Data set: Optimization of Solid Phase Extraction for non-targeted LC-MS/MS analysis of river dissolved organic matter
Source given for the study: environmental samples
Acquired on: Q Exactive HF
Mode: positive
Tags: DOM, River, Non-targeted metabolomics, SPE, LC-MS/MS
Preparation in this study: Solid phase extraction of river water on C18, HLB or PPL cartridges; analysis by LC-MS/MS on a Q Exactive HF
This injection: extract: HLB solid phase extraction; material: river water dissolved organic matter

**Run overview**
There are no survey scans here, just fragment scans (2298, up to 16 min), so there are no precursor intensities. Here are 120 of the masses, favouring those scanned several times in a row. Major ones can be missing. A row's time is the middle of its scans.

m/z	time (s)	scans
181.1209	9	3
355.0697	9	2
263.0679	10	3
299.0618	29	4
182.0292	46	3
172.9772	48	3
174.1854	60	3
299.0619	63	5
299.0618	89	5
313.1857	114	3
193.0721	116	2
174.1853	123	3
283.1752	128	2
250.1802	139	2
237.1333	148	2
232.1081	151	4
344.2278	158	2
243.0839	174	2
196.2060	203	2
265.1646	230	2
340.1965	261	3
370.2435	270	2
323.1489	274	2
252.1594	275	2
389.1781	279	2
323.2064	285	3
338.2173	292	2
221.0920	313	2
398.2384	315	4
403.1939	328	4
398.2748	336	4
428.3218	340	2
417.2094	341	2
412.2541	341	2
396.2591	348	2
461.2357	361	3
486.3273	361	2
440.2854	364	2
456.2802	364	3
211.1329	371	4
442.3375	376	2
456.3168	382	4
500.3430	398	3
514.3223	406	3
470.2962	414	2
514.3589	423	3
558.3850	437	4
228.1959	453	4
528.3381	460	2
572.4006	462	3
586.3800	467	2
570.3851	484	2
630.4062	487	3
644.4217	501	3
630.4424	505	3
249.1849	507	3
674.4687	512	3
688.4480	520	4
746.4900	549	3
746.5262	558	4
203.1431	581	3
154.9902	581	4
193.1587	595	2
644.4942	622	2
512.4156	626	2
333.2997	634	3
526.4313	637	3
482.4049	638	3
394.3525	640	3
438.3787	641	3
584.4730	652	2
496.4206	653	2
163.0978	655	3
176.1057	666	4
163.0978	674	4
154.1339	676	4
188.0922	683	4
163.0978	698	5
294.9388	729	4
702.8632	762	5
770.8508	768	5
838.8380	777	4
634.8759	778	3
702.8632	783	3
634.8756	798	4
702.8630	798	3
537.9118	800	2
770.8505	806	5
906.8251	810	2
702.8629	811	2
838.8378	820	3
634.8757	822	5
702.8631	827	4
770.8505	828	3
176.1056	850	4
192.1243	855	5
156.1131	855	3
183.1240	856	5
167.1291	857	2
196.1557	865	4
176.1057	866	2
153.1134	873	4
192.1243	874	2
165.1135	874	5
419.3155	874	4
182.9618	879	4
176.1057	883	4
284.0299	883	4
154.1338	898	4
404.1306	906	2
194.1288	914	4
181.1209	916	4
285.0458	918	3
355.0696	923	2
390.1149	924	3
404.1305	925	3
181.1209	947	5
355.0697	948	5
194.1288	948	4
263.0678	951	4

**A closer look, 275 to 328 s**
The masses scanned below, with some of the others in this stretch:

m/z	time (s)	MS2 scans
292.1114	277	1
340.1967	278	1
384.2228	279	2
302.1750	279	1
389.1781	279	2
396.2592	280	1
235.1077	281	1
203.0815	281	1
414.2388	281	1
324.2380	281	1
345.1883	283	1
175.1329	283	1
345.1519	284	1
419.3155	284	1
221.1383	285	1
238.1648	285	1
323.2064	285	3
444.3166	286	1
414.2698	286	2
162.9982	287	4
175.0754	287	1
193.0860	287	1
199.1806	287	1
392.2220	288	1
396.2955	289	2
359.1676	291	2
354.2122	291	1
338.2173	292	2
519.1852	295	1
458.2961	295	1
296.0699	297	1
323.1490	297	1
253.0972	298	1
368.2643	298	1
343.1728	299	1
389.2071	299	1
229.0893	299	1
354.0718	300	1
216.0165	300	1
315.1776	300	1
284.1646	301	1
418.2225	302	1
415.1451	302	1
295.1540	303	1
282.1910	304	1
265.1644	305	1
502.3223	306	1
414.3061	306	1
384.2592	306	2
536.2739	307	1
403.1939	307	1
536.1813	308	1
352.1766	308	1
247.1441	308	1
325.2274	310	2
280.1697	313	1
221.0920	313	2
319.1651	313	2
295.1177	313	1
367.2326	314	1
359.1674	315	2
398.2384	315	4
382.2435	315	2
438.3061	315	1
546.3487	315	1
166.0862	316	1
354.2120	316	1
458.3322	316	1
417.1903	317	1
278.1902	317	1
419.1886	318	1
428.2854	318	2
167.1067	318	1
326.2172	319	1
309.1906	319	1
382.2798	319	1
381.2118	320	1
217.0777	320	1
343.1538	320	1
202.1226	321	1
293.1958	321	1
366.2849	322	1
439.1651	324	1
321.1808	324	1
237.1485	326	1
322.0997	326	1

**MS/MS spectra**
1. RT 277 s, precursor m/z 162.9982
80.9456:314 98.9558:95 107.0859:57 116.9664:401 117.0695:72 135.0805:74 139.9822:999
Reads as inorganic or metal-containing ion. Estimated probability 0.80.

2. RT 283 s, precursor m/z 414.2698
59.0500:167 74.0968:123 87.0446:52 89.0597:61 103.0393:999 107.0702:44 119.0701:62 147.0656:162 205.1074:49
[M+NH4]+ of C18H36O9; best candidate, uncertain: CC(C)(C)OC(=O)COCCOCCOCCOCCOCCOCCO. Estimated probability 0.51.
Peaks:
205.1074 = C9H17O5+
147.0656 = C6H11O4+
119.0701 = C5H11O3+
107.0702 = C4H11O3+
103.0393 = C4H7O3+
89.0597 = C4H9O2+
87.0446 = C4H7O2+
59.0500 = C3H7O+
Possible structures for C18H36O9 [M+NH4]+ (probability):
CC(C)(C)OC(=O)COCCOCCOCCOCCOCCOCCO 0.51
CCCCOC(=O)COCCOCCOCCOCCOCCOCCO 0.06
not listed 0.43

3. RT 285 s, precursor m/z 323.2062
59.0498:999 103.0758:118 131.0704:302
C15H31O7+; most likely C15H30O7 as [M+H]+. No structure assigned. Estimated probability 0.96.
Peaks:
131.0704 = C6H11O3+ loss of C9H20O4
103.0758 = C5H11O2+
59.0498 = C3H7O+

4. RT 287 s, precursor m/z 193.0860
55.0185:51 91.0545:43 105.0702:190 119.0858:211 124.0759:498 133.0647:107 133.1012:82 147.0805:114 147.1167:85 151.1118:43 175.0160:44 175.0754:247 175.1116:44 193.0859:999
C11H13O3+; most likely C11H12O3 as [M+H]+. No structure assigned. Estimated probability 0.74.
Peaks:
193.0859 = C11H13O3+ precursor
175.0754 = C11H11O2+ loss of H2O
147.0805 = C10H11O+ loss of CH2O2
133.0647 = C9H9O+ loss of C2H4O2
119.0858 = C9H11+ loss of C2H2O3
105.0702 = C8H9+ loss of C3H4O3
91.0545 = C7H7+ loss of C4H6O3
55.0185 = C3H3O+ loss of C8H10O2

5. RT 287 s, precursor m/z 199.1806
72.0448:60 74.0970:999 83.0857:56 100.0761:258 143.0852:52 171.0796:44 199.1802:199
C11H23N2O+; most likely C11H22N2O as [M+H]+. No structure assigned. A better scan would help confirm this. Estimated probability 0.91.
Peaks:
199.1802 = C11H23N2O+ precursor
100.0761 = C5H10NO+ loss of C6H13N
83.0857 = C6H11+ loss of C5H12N2O
74.0970 = C4H12N+ loss of C7H11NO
72.0448 = C3H6NO+ loss of C8H17N
Possible structures for C11H22N2O [M+H]+ (probability):
3-cyclohexyl-1,1-diethylurea, CCN(CC)C(=O)NC1CCCCC1 0.41
not listed 0.59

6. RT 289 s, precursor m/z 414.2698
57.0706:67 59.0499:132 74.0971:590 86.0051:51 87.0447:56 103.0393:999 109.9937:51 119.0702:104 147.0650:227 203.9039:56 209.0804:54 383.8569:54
Composition C18H40NO9+; not identified further. Estimated probability 0.96.
Peaks:
209.0804 = C11H13O4+
147.0650 = C6H11O4+
119.0702 = C5H11O3+
103.0393 = C4H7O3+
87.0447 = C4H7O2+
59.0499 = C3H7O+
57.0706 = C4H9+

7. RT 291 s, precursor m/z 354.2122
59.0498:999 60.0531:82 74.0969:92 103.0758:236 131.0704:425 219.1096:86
Tentative composition C15H32NO8+. Estimated probability 0.70.
Peaks:
131.0704 = C6H11O3+
103.0758 = C5H11O2+
59.0498 = C3H7O+

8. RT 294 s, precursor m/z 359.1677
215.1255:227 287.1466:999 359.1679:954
C15H28NaO8+; most likely C15H28O8 as [M+Na]+. No structure assigned. Estimated probability 0.96.
Peaks:
359.1679 = C15H28NaO8+ precursor
287.1466 = C12H24NaO6+ loss of C3H4O2
215.1255 = C9H20NaO4+ loss of C6H8O4
Possible structures for C15H28O8 [M+Na]+ (probability):
C=COCCOCCOCCOCCOCCOCCC(=O)O 0.12
not listed 0.88

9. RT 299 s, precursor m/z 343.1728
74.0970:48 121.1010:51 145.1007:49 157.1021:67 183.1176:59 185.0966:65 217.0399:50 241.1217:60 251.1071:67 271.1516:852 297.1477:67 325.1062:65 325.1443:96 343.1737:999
Tentative composition C15H28NaO7+. Another ion of the same compound would help confirm this. Estimated probability 0.74.
Peaks:
343.1737 = C15H28NaO7+ precursor
271.1516 = C12H24NaO5+ loss of C3H4O2
185.0966 = C13H13O+
183.1176 = C14H15+
157.1021 = C12H13+
145.1007 = C11H13+
121.1010 = C9H13+

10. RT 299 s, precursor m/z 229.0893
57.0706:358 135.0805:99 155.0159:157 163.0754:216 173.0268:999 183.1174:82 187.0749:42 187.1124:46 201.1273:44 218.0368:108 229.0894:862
Tentative composition C11H17O3S+. Estimated probability 0.56.
Peaks:
229.0894 = C11H17O3S+ precursor
173.0268 = C7H9O3S+ loss of C4H8
163.0754 = C10H11O2+
155.0159 = C7H7O2S+ loss of C4H10O
135.0805 = C9H11O+ loss of C2H6O2S
57.0706 = C4H9+ loss of C7H8O3S

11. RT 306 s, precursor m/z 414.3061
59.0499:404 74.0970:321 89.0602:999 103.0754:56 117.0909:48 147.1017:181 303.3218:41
Tentative composition C19H44NO8+. Estimated probability 0.85.
Peaks:
147.1017 = C7H15O3+
117.0909 = C6H13O2+
103.0754 = C5H11O2+
89.0602 = C4H9O2+
59.0499 = C3H7O+

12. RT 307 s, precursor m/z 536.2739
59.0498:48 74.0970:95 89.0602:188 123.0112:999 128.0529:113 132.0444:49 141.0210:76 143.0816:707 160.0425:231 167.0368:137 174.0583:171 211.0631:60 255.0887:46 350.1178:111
Low-mass fragments fit 143.0816 C6H11N2O2+, 89.0602 C4H9O2+. Commonly read as 89.0602 (polyethylene glycol unit), though other structures fit. No formula scored well. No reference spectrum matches.

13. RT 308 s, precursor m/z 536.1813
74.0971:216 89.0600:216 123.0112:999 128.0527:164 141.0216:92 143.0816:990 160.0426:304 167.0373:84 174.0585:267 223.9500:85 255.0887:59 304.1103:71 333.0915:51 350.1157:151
[M+H]+ of C23H29N5O8S; a weak lead is CCN1CCN(C(=O)NC(C(=O)NC(C(=O)O)C2NC(C(=O)O)C(C)(C)S2)c2ccccc2)C(=O)C1=O or something close to it. Estimated probability 0.67.
Peaks:
333.0915 = C16H17N2O4S+
223.9500 = C4H2NO8S+
174.0585 = C7H12NO2S+
167.0373 = C5H11O4S+
160.0426 = C6H10NO2S+
143.0816 = C6H11N2O2+
141.0216 = C3H9O4S+
128.0527 = C6H10NS+
123.0112 = C3H7O3S+
89.0600 = C4H9O2+
74.0971 = C4H12N+

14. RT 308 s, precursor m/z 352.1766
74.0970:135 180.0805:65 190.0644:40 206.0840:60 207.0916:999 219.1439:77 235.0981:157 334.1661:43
C19H22N5O2+; most likely C19H21N5O2 as [M+H]+. No structure assigned. Estimated probability 0.71.
Peaks:
334.1661 = C19H20N5O+ loss of H2O
235.0981 = C14H11N4+ loss of C5H11NO2
207.0916 = C14H11N2+ loss of C5H11N3O2
180.0805 = C13H10N+ loss of C6H12N4O2
74.0970 = C4H12N+
Possible structures for C19H21N5O2 [M+H]+ (probability):
CC(C)C(NCc1ccc(-c2ccccc2-c2nn[nH]n2)cc1)C(=O)O 0.41
not listed 0.59

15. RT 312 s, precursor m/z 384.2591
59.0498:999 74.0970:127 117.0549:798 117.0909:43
C17H38NO8+; most likely C17H34O8 as [M+NH4]+. No structure assigned. Estimated probability 0.89.
Peaks:
117.0909 = C6H13O2+
117.0549 = C5H9O3+
59.0498 = C3H7O+

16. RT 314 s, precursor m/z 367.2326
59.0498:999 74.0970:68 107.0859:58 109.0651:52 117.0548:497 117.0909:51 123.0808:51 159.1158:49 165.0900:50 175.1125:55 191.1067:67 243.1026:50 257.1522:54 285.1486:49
Tentative composition C17H35O8+. Estimated probability 0.51.
Peaks:
191.1067 = C12H15O2+
175.1125 = C12H15O+
123.0808 = C8H11O+
117.0909 = C6H13O2+
117.0548 = C5H9O3+
109.0651 = C7H9O+
107.0859 = C8H11+
59.0498 = C3H7O+

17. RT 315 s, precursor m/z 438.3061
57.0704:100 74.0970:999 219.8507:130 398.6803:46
Low-mass fragments fit 74.0970 C4H12N+, 57.0704 C4H9+. Tentative formulas, best first: C21H44NO8+ 0.60. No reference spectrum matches.

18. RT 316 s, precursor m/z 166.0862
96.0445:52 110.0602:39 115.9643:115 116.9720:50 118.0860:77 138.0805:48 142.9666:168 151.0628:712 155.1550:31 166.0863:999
C9H12NO2+; most likely C9H11NO2 as [M+H]+. No structure assigned. Estimated probability 0.99.
Peaks:
166.0863 = C9H12NO2+ precursor
151.0628 = C8H9NO2+•
110.0602 = C6H8NO+ loss of C3H4O
96.0445 = C5H6NO+ loss of C4H6O
Possible structures for C9H11NO2 [M+H]+ (probability):
4-(Dimethylamino)benzoic acid, CN(C)c1ccc(C(=O)O)cc1 0.49
8-methyl-3,6-dihydro-2H-[1,4]dioxino[2,3-c]azepine, CC1=CNC=C2OCCOC2=C1 0.06
not listed 0.45

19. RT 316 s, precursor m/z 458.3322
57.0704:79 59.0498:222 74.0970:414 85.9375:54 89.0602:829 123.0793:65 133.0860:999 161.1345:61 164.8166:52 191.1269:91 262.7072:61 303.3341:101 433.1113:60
Composition C21H48NO9+; not identified further. Estimated probability 0.97.
Peaks:
133.0860 = C6H13O3+
89.0602 = C4H9O2+
59.0498 = C3H7O+
57.0704 = C4H9+

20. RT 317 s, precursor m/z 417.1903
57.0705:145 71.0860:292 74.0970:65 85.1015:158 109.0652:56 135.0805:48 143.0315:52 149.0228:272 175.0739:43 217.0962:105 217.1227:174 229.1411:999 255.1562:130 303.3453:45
Low-mass fragments fit 109.0652 C7H9O+, 85.1015 C6H13+, 74.0970 C4H12N+, 71.0860 C5H11+. No formula scored well. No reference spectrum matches.

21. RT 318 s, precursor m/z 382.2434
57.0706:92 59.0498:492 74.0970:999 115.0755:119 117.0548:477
Composition C17H36NO8+; not identified further. Estimated probability 0.95.
Peaks:
117.0548 = C5H9O3+
115.0755 = C6H11O2+
59.0498 = C3H7O+
57.0706 = C4H9+

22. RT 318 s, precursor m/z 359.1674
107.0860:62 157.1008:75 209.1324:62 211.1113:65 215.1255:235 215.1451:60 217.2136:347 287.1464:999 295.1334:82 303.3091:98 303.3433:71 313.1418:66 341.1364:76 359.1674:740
C15H28NaO8+; most likely C15H28O8 as [M+Na]+. No structure assigned. A better scan would help confirm this. Estimated probability 0.91.
Peaks:
359.1674 = C15H28NaO8+ precursor
287.1464 = C12H24NaO6+ loss of C3H4O2
215.1255 = C9H20NaO4+ loss of C6H8O4
157.1008 = C12H13+
107.0860 = C8H11+
Possible structures for C15H28O8 [M+Na]+ (probability):
C=COCCOCCOCCOCCOCCOCCC(=O)O 0.11
not listed 0.89

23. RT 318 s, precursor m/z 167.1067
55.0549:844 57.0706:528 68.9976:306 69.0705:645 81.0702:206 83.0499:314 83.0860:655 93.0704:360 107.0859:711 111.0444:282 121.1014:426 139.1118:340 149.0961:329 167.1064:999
Composition C10H15O2+; not identified further. Estimated probability 0.99.
Peaks:
167.1064 = C10H15O2+ precursor
149.0961 = C10H13O+ loss of H2O
139.1118 = C9H15O+ loss of CO
121.1014 = C9H13+ loss of CH2O2
111.0444 = C6H7O2+ loss of C4H8
107.0859 = C8H11+ loss of C2H4O2
93.0704 = C7H9+ loss of C3H6O2
83.0860 = C6H11+ loss of C4H4O2
83.0499 = C5H7O+ loss of C5H8O
81.0702 = C6H9+ loss of C4H6O2
69.0705 = C5H9+ loss of C5H6O2
68.9976 = C3HO2+ loss of C7H14
57.0706 = C4H9+ loss of C6H6O2
55.0549 = C4H7+ loss of C6H8O2

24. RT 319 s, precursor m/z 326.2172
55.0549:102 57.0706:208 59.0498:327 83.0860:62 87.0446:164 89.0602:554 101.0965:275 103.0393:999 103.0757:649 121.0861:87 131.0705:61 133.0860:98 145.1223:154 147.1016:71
C14H32NO7+; most likely C14H28O7 as [M+NH4]+. No structure assigned. Estimated probability 0.97.
Peaks:
147.1016 = C7H15O3+ loss of C7H17NO4
145.1223 = C8H17O2+ loss of C6H15NO5
133.0860 = C6H13O3+ loss of C8H19NO4
131.0705 = C6H11O3+
121.0861 = C5H13O3+
103.0757 = C5H11O2+
103.0393 = C4H7O3+
101.0965 = C6H13O+
89.0602 = C4H9O2+
87.0446 = C4H7O2+
83.0860 = C6H11+
59.0498 = C3H7O+
57.0706 = C4H9+
55.0549 = C4H7+
Possible structures for C14H28O7 [M+NH4]+ (probability):
2-[2-[2-[2-(2-butoxyethoxy)ethoxy]ethoxy]ethoxy]acetic acid, CCCCOCCOCCOCCOCCOCC(=O)O 0.46
not listed 0.54

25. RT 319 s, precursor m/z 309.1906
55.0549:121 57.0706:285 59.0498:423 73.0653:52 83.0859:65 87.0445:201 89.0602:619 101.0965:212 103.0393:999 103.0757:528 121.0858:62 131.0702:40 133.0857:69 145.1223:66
Comes out with scan 24, and together they fit one molecule, C14H28O7, as [M+NH4]+ there and [M+H]+ here. So this ion is probably C14H29O7+.
Peaks:
145.1223 = C8H17O2+ loss of C6H12O5
133.0857 = C6H13O3+ loss of C8H16O4
131.0702 = C6H11O3+ loss of C8H18O4
121.0858 = C5H13O3+ loss of C9H16O4
103.0757 = C5H11O2+
103.0393 = C4H7O3+
101.0965 = C6H13O+
89.0602 = C4H9O2+
87.0445 = C4H7O2+
83.0859 = C6H11+
73.0653 = C4H9O+
59.0498 = C3H7O+
57.0706 = C4H9+
55.0549 = C4H7+
Possible structures for C14H28O7 [M+H]+ (probability):
2-[2-[2-[2-(2-butoxyethoxy)ethoxy]ethoxy]ethoxy]acetic acid, CCCCOCCOCCOCCOCCOCC(=O)O 0.41
not listed 0.59

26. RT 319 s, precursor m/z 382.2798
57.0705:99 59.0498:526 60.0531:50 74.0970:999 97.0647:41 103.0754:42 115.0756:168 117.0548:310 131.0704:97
Tentative composition C18H40NO7+. Estimated probability 0.71.
Peaks:
131.0704 = C6H11O3+
117.0548 = C5H9O3+
115.0756 = C6H11O2+
103.0754 = C5H11O2+
97.0647 = C6H9O+
59.0498 = C3H7O+
57.0705 = C4H9+

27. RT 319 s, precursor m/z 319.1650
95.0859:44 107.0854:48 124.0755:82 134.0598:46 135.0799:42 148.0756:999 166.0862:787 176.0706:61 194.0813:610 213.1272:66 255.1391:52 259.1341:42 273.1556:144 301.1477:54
C17H23N2O4+; most likely C17H22N2O4 as [M+H]+. No structure assigned. Estimated probability 0.91.
Peaks:
259.1341 = C16H19O3+ loss of CH4N2O
213.1272 = C15H17O+ loss of C2H6N2O3
194.0813 = C10H12NO3+ loss of C7H11NO
176.0706 = C10H10NO2+ loss of C7H13NO2
166.0862 = C9H12NO2+ loss of C8H11NO2
148.0756 = C9H10NO+ loss of C8H13NO3
135.0799 = C9H11O+ loss of C8H12N2O3
134.0598 = C8H8NO+ loss of C9H15NO3
124.0755 = C7H10NO+ loss of C10H13NO3
107.0854 = C8H11+
95.0859 = C7H11+

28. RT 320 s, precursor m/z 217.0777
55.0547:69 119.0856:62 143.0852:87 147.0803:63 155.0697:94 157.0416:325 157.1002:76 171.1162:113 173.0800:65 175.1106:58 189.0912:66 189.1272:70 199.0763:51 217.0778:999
No formula scored well. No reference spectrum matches.

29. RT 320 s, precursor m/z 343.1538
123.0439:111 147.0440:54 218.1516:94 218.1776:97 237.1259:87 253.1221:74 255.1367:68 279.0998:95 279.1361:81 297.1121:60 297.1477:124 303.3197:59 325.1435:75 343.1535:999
Composition C20H23O5+; not identified further.

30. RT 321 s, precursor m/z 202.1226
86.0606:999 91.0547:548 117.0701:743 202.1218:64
C13H16NO+; most likely C13H15NO as [M+H]+. No structure assigned. Estimated probability 0.80.
Peaks:
202.1218 = C13H16NO+ precursor
117.0701 = C9H9+ loss of C4H7NO
91.0547 = C7H7+ loss of C6H9NO
86.0606 = C4H8NO+ loss of C9H8

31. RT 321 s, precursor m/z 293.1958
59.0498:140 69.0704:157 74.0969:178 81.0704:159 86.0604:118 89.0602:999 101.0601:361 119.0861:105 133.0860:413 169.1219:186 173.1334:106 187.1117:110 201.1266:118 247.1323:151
C14H29O6+; most likely C14H28O6 as [M+H]+. No structure assigned. Estimated probability 0.97.
Peaks:
173.1334 = C13H17+
133.0860 = C6H13O3+ loss of C8H16O3
119.0861 = C9H11+
101.0601 = C5H9O2+ loss of C9H20O4
89.0602 = C4H9O2+
81.0704 = C6H9+
69.0704 = C5H9+
59.0498 = C3H7O+

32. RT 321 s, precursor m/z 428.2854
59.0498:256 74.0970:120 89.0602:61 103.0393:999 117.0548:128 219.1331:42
C19H42NO9+; most likely C19H38O9 as [M+NH4]+. No structure assigned. Estimated probability 0.95. Likely class: Carboxylic acids and derivatives.
Peaks:
117.0548 = C5H9O3+
103.0393 = C4H7O3+
89.0602 = C4H9O2+
59.0498 = C3H7O+

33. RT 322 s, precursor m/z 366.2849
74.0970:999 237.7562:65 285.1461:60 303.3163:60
Composition C18H40NO6+; not identified further. Estimated probability 0.92.

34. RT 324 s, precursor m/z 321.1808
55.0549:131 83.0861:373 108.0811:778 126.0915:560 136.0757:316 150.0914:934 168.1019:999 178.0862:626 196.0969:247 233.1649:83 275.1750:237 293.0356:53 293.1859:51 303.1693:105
C17H25N2O4+; most likely C17H24N2O4 as [M+H]+. No structure assigned. Estimated probability 0.91.
Peaks:
293.1859 = C16H25N2O3+ loss of CO
275.1750 = C16H23N2O2+ loss of CH2O2
233.1649 = C14H21N2O+ loss of C3H4O3
196.0969 = C10H14NO3+ loss of C7H11NO
178.0862 = C10H12NO2+ loss of C7H13NO2
168.1019 = C9H14NO2+ loss of C8H11NO2
150.0914 = C9H12NO+ loss of C8H13NO3
136.0757 = C8H10NO+ loss of C9H15NO3
126.0915 = C7H12NO+ loss of C10H13NO3
108.0811 = C7H10N+
83.0861 = C6H11+
55.0549 = C4H7+

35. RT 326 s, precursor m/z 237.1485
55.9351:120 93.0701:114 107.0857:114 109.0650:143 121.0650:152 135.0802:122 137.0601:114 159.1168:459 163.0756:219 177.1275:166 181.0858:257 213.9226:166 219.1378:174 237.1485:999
Composition C14H21O3+; not identified further. Estimated probability 0.99.
Peaks:
237.1485 = C14H21O3+ precursor
219.1378 = C14H19O2+ loss of H2O
181.0858 = C10H13O3+ loss of C4H8
177.1275 = C12H17O+ loss of C2H4O2
163.0756 = C10H11O2+ loss of C4H10O
159.1168 = C12H15+ loss of C2H6O3
137.0601 = C8H9O2+ loss of C6H12O
135.0802 = C9H11O+ loss of C5H10O2
121.0650 = C8H9O+ loss of C6H12O2
109.0650 = C7H9O+ loss of C7H12O2
107.0857 = C8H11+ loss of C6H10O3
93.0701 = C7H9+ loss of C7H12O3

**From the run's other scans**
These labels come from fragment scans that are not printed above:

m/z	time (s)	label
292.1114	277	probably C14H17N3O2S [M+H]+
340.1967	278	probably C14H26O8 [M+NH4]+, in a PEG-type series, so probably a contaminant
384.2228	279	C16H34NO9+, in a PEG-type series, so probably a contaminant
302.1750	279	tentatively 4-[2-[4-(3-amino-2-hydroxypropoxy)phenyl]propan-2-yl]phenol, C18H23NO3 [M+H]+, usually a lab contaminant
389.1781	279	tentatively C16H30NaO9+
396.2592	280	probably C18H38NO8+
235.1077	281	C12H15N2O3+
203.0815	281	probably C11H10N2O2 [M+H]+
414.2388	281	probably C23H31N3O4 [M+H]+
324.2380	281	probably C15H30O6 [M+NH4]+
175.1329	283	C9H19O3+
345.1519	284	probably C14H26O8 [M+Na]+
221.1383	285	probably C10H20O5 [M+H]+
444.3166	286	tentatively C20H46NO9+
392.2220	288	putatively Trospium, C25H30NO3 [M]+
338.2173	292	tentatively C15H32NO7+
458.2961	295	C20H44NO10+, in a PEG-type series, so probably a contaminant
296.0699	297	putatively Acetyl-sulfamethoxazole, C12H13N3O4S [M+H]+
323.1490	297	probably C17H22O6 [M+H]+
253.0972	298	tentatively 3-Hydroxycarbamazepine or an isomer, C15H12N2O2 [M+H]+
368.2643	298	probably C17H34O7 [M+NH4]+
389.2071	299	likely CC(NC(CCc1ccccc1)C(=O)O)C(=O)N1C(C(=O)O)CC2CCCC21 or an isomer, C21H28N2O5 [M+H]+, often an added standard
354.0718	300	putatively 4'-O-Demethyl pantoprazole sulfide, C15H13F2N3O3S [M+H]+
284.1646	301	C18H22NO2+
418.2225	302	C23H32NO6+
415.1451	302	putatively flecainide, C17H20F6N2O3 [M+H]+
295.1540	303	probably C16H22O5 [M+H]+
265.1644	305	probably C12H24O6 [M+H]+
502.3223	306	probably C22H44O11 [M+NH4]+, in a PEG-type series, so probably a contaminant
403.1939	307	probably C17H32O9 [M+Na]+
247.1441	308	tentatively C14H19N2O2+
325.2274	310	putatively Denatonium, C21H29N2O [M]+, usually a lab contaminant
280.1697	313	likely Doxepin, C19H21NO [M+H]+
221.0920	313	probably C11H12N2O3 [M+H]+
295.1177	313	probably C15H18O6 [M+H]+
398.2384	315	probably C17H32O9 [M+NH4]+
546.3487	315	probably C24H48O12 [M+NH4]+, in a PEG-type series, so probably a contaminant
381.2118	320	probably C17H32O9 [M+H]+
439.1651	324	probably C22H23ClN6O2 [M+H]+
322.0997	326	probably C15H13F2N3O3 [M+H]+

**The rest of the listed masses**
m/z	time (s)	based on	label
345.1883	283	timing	probably [M+Na]+ of the molecule that gives 323.2064 (C15H30O7)
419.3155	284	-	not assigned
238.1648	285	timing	probably [M+NH4]+ of the molecule that gives 221.1383 (C10H20O5)
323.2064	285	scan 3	probably C15H30O7 [M+H]+
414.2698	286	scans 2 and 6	tentatively CC(C)(C)OC(=O)COCCOCCOCCOCCOCCOCCO, C18H36O9 [M+NH4]+, usually a lab contaminant
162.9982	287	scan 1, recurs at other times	probably an inorganic or metal-containing ion (perhaps background, or a peak's tail)
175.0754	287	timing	probably [M+H-H2O]+ of the molecule that gives 193.0860 (C11H12O3)
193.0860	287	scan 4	probably C11H12O3 [M+H]+
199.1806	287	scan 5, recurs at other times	probably C11H22N2O [M+H]+ (perhaps background, or a peak's tail)
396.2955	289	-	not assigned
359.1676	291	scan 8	probably C15H28O8 [M+Na]+
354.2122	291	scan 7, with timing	probably [M+NH4]+ of the molecule that gives 359.1676 (C15H28O8)
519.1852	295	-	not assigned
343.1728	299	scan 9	tentatively C15H28NaO7+
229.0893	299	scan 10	tentatively C11H17O3S+
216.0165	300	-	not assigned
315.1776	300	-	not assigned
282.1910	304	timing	probably [M+NH4]+ of the molecule that gives 265.1644 (C12H24O6)
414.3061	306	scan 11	tentatively C19H44NO8+
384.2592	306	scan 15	probably C17H34O8 [M+NH4]+, in a PEG-type series, so probably a contaminant
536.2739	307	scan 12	not assigned
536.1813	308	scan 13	tentatively CCN1CCN(C(=O)NC(C(=O)NC(C(=O)O)C2NC(C(=O)O)C(C)(C)S2)c2ccccc2)C(=O)C1=O or an isomer, C23H29N5O8S [M+H]+
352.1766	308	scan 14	probably C19H21N5O2 [M+H]+
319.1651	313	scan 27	probably C17H22N2O4 [M+H]+
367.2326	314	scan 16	tentatively C17H35O8+
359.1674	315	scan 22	probably C15H28O8 [M+Na]+
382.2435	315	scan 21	C17H36NO8+
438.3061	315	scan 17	not assigned
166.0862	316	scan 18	probably C9H11NO2 [M+H]+
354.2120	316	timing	probably [M+NH4]+ of the molecule that gives 359.1674 (C15H28O8)
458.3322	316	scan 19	C21H48NO9+
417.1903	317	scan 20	not assigned
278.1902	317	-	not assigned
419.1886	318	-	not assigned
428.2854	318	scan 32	probably C19H38O9 [M+NH4]+, in a PEG-type series, so probably a contaminant
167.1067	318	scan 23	C10H15O2+
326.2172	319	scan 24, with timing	probably [M+NH4]+ of the molecule that gives 309.1906 (C14H28O7)
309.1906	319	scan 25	probably C14H28O7 [M+H]+
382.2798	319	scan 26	tentatively C18H40NO7+
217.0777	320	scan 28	not assigned
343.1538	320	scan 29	probably C20H23O5+
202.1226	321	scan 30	probably C13H15NO [M+H]+
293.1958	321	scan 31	probably C14H28O6 [M+H]+
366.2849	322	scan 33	C18H40NO6+
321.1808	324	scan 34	probably C17H24N2O4 [M+H]+
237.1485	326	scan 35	C14H21O3+

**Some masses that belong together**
- At 285 s, 2 masses probably come from one molecule, C10H20O5: 221.1383 [M+H]+ and 238.1648 [M+NH4]+.
- At 285 s, 2 masses probably come from one molecule, C15H30O7: 323.2064 [M+H]+ and 345.1883 [M+Na]+.
- At 287 s, 2 masses probably come from one molecule, C11H12O3: 193.0860 [M+H]+ and 175.0754 [M+H-H2O]+.
- At 291 s, 2 masses probably come from one molecule, C15H28O8: 359.1676 [M+Na]+ and 354.2122 [M+NH4]+.
- At 305 s, 2 masses probably come from one molecule, C12H24O6: 265.1644 [M+H]+ and 282.1910 [M+NH4]+.
- At 315 s, 2 masses probably come from one molecule, C15H28O8: 359.1674 [M+Na]+ and 354.2120 [M+NH4]+.
- At 319 s, 2 masses probably come from one molecule, C14H28O7: 309.1906 [M+H]+ and 326.2172 [M+NH4]+.